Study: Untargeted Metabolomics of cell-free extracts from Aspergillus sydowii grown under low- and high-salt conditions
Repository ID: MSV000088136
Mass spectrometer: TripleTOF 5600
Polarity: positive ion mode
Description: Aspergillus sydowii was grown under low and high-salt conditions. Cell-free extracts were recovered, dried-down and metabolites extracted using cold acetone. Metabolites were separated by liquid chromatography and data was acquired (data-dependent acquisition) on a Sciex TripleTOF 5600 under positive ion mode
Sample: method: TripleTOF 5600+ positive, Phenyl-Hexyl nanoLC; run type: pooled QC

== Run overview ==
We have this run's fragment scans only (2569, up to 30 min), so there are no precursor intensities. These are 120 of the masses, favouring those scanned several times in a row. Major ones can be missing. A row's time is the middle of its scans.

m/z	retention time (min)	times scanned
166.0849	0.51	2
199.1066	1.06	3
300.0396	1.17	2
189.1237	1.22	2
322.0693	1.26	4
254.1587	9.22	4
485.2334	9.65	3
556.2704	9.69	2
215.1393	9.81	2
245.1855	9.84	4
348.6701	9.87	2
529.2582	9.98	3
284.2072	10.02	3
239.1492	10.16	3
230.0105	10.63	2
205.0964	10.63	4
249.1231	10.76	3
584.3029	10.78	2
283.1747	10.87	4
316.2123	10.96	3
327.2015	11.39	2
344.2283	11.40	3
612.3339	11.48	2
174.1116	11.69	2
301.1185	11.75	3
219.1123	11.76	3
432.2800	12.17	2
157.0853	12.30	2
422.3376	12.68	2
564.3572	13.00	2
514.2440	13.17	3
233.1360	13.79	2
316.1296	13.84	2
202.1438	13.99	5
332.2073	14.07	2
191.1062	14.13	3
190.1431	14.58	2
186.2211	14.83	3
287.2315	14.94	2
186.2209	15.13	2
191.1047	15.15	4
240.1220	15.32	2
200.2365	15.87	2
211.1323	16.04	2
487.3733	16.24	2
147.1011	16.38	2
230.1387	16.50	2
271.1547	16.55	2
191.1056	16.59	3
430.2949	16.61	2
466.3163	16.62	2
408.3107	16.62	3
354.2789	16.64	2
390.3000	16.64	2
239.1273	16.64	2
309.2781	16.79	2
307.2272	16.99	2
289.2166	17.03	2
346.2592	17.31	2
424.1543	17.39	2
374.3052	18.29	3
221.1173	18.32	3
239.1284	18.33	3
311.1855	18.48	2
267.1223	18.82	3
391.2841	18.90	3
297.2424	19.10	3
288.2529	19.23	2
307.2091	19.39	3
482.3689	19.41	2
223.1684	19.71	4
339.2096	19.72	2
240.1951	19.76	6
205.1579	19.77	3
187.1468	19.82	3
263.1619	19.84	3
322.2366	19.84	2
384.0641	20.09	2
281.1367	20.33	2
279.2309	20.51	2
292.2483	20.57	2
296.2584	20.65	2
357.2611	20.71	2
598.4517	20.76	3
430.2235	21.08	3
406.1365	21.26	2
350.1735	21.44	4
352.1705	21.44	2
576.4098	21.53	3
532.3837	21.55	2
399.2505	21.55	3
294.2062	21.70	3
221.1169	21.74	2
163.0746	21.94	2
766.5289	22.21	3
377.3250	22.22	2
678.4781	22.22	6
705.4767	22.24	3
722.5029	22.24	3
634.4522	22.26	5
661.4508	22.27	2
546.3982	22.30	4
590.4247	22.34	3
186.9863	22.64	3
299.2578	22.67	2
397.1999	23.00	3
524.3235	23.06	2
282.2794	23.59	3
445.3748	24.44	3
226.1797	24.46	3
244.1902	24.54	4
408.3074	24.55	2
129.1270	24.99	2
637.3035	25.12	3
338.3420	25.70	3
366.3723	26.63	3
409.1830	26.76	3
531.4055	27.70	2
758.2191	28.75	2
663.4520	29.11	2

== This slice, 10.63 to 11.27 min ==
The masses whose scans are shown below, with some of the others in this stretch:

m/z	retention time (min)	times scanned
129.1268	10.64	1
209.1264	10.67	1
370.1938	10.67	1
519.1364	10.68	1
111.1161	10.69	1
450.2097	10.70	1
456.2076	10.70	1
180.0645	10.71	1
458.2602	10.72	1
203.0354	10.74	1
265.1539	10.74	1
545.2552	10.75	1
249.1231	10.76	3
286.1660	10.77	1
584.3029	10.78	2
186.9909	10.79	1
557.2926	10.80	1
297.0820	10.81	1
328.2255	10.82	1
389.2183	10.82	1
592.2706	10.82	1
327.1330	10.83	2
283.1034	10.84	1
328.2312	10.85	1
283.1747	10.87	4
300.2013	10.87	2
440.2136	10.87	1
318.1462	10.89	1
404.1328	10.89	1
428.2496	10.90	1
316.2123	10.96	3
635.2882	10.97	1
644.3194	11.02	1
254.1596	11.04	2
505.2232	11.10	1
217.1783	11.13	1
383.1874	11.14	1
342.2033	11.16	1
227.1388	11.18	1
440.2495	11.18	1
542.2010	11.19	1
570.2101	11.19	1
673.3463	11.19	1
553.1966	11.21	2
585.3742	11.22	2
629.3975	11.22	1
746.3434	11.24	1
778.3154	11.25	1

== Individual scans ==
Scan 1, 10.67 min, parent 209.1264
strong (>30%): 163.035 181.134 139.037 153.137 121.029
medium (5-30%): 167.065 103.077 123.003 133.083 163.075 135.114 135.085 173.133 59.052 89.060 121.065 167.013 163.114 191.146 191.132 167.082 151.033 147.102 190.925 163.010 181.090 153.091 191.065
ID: Losses from the precursor: CO to 181.134. Fragments with one fitting formula: 103.077 C5H11O2+, 89.060 C4H9O2+. No formula scored well. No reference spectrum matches.

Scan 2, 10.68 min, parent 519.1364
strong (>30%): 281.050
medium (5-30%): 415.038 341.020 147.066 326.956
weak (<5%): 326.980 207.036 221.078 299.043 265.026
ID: Reads as siloxane background ion. (p = 0.95)

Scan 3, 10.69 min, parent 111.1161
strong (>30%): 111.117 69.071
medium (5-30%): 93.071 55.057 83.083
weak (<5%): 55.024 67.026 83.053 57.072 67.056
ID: Ion formula C8H15+; adduct and structure open. This scan alone may not settle the call. (p = 0.98).
Peak formulas, by exact mass: 69.071 C5H9+ loss of C3H6; 111.117 precursor

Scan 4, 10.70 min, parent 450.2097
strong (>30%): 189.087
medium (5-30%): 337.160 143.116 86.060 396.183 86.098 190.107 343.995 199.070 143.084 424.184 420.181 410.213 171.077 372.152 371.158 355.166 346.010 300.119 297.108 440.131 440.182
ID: Losses from the precursor: 3 H2O to 396.183. Fragments with one fitting formula: 86.098 C5H12N+, 86.060 C4H8NO+. No formula scored well. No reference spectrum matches.

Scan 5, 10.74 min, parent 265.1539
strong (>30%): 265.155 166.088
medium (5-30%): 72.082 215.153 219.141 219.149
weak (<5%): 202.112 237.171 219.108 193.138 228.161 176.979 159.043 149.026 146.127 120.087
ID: Tentatively Valylphenylalanine, CC(C)C(N)C(=O)NC(Cc1ccccc1)C(=O)O or a related isomer (C14H20N2O3, [M+H]+). (p = 0.59). Class: Carboxylic acids and derivatives.
Peak formulas, by exact mass: 72.082 C4H10N+; 166.088 C9H12NO2+ loss of C5H9NO; 219.149 C13H19N2O+ loss of CH2O2; 265.155 precursor

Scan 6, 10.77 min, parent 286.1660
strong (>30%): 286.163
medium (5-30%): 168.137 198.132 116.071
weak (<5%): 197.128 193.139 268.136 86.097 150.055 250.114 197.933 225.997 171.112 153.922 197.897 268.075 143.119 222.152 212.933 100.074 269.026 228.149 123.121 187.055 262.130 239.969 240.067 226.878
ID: Fragments with one fitting formula: 116.071 C5H10NO2+, 86.097 C5H12N+. No formula scored well. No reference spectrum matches.

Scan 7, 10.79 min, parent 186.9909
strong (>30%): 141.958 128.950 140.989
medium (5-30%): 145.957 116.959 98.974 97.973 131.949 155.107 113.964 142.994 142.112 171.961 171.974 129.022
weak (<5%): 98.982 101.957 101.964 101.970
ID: Reads as inorganic or metal-containing ion. (p = 0.80)

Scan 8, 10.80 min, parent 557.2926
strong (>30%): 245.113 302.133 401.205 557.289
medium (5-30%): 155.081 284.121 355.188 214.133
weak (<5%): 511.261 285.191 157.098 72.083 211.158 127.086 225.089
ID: Likely formula C24H40N6O9 ([M+H]+, ion C24H41N6O9+). (p = 0.92). Class: Polypeptides. This scan alone may not settle the call.
Peak formulas, by exact mass: 72.083 C4H10N+; 155.081 C7H11N2O2+; 157.098 C7H13N2O2+; 214.133 C13H16N3+; 355.188 C17H27N2O6+; 557.289 precursor
Possible structures for C24H40N6O9 [M+H]+ (probability): CC(C)C(NC(=O)CN)C(=O)NC(C(=O)NCC(=O)N1CCCC1C(=O)NC(CCC(=O)O)C(=O)O)C(C)C (in silico) 0.12; CC(C)C(N)C(=O)NCC(=O)NC(C(=O)NCC(=O)N1CCCC1C(=O)NC(CCC(=O)O)C(=O)O)C(C)C (in silico) 0.03; none of these 0.85

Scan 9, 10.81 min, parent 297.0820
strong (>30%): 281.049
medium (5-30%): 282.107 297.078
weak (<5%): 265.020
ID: Reads as siloxane background ion. (p = 0.95)

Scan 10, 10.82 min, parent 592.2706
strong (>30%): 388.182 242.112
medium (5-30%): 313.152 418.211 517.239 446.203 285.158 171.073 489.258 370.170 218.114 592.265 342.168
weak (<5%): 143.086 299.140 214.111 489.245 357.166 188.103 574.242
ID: Likely formula C26H37N7O9 ([M+H]+, ion C26H38N7O9+). This scan alone may not settle the call. (p = 0.76).
Peak formulas, by exact mass: 143.086 C11H11+; 299.140 C17H19N2O3+; 517.239 C24H33N6O7+ loss of C2H5NO2
Possible structures for C26H37N7O9 [M+H]+ (probability): CC(NC(=O)CNC(=O)C1CC(O)CN1C(=O)C(Cc1ccccc1)NC(=O)CN)C(=O)NC(C)C(=O)NCC(=O)O (in silico) 0.10; none of these 0.90

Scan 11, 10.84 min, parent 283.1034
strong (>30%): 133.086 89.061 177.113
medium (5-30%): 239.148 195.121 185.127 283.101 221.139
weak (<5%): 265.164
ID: Likely formula C14H16N2O3 ([M+Na]+, ion C14H16N2NaO3+). (p = 0.75)

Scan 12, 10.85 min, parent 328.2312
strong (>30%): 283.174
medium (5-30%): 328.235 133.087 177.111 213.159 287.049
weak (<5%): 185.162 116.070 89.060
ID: Tentatively CCOCCOCCOCCOCCOCCOCCO (C14H30O7, [M+NH4]+). (p = 0.58). Class: Organooxygen compounds.
Peak formulas, by exact mass: 133.087 C6H13O3+; 177.111 C8H17O4+; 283.174 C12H27O7+ loss of C2H7N; 328.235 precursor
Possible structures for C14H30O7 [M+NH4]+ (probability): CCOCCOCCOCCOCCOCCOCCO 0.58; none of these 0.42

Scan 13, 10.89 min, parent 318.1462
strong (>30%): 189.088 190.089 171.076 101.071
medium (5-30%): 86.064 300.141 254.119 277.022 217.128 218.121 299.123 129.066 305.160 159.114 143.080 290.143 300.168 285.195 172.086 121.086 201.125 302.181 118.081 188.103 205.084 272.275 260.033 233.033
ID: Fragments with one fitting formula: 121.086 C5H13O3+, 101.071 C4H9N2O+. No formula scored well. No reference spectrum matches.

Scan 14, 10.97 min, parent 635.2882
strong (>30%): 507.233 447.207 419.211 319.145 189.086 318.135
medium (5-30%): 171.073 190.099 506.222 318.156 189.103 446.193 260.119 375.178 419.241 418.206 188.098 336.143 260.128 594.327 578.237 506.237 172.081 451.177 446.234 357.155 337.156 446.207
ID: No formula scored well. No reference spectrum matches.

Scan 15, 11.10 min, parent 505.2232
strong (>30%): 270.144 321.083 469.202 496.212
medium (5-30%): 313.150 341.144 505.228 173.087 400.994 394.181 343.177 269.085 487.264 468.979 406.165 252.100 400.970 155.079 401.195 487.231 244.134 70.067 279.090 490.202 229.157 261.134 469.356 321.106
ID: Losses from the precursor: 2 H2O to 469.202. Fragments with one fitting formula: 70.067 C4H8N+. No formula scored well. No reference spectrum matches.

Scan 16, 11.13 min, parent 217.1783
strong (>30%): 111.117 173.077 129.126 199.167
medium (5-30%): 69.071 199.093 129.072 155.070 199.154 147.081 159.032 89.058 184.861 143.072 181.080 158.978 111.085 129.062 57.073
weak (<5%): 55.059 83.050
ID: Tentative composition C12H25O3+. Another ion of the same compound would help confirm this.

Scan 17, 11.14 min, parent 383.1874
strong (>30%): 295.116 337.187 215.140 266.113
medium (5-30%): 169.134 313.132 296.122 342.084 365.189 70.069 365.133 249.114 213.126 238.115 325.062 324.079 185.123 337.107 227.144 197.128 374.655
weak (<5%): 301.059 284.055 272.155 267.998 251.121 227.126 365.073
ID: Likely formula C17H26N4O6 ([M+H]+, ion C17H27N4O6+). This scan alone may not settle the call. (p = 0.71).
Peak formulas, by exact mass: 169.134 C9H17N2O+; 197.128 C10H17N2O2+; 215.140 C10H19N2O3+; 227.126 C7H19N2O6+; 251.121 C16H15N2O+; 266.113 C12H16N3O4+; 295.116 C15H19O6+ loss of C2H8N4; 313.132 C16H17N4O3+; 337.187 C16H25N4O4+ loss of CH2O2
Possible structures for C17H26N4O6 [M+H]+ (probability): CC(C)C(NC(=O)C1CCCN1C(=O)CNC(=O)C1CCC(=O)N1)C(=O)O (in silico) 0.12; none of these 0.88

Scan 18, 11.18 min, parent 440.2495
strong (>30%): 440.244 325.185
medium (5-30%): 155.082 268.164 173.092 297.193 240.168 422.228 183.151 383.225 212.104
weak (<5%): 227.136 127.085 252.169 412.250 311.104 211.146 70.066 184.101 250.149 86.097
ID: No formula scored well. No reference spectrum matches.

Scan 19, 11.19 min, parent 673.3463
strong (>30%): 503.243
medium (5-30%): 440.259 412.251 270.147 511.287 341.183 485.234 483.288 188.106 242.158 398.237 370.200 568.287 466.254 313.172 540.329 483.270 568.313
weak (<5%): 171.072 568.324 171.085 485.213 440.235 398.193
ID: Likely formula C28H48N8O11 ([M+H]+, ion C28H49N8O11+). This scan alone may not settle the call. (p = 0.82).
Peak formulas, by exact mass: 568.313 C25H42N7O8+; 568.324 C23H46N5O11+

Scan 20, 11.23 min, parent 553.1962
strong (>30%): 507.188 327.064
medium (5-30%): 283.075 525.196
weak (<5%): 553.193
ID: Candidate ion formulas, none certain: C32H29N2O7+ 0.39. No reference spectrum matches.

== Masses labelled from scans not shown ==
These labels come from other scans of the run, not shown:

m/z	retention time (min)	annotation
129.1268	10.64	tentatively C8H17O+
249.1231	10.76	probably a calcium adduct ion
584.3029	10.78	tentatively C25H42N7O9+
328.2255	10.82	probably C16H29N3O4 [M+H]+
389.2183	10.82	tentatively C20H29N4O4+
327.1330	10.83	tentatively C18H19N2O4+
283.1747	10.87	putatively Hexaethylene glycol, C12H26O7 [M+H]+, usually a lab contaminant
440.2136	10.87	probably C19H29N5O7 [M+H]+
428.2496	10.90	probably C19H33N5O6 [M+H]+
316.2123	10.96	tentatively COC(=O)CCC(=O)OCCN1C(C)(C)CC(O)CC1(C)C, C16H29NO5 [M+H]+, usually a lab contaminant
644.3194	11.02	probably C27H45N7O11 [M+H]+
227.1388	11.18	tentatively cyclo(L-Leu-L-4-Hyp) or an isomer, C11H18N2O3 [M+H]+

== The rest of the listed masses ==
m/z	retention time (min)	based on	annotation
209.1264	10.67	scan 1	unknown
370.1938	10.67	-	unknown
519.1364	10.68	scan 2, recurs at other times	probably a siloxane background ion (perhaps background, or a peak's tail)
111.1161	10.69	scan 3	probably C8H15+
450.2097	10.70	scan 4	unknown
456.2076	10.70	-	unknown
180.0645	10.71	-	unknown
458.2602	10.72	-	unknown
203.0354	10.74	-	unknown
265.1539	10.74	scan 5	tentatively Valylphenylalanine or an isomer, C14H20N2O3 [M+H]+
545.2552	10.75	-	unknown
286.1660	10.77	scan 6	unknown
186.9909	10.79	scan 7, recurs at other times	probably an inorganic or metal-containing ion (perhaps background, or a peak's tail)
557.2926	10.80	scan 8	probably C24H40N6O9 [M+H]+
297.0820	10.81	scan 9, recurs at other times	probably a siloxane background ion (perhaps background, or a peak's tail)
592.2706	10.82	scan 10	probably C26H37N7O9 [M+H]+
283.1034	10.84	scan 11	probably C14H16N2O3 [M+Na]+
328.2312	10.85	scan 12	tentatively CCOCCOCCOCCOCCOCCOCCO, C14H30O7 [M+NH4]+, usually a lab contaminant
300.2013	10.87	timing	probably [M+NH4]+ of the molecule that gives 283.1747 (putatively Hexaethylene glycol), usually a lab contaminant
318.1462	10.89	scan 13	unknown
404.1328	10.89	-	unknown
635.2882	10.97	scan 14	unknown
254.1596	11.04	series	probably a PEG-type polymer or detergent, in a series with steps of C2H4O
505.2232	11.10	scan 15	unknown
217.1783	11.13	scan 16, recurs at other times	tentatively C12H25O3+ (perhaps background, or a peak's tail)
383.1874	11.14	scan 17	probably C17H26N4O6 [M+H]+
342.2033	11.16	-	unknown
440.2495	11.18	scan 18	unknown
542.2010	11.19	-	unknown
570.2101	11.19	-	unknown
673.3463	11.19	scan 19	probably C28H48N8O11 [M+H]+
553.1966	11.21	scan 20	unknown
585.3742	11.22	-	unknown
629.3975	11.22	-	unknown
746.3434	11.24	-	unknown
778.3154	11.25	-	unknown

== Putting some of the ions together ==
- At 10.87 min, 2 masses probably come from one molecule, putatively Hexaethylene glycol (C12H26O7), usually a lab contaminant: 283.1747 [M+H]+ and 300.2013 [M+NH4]+.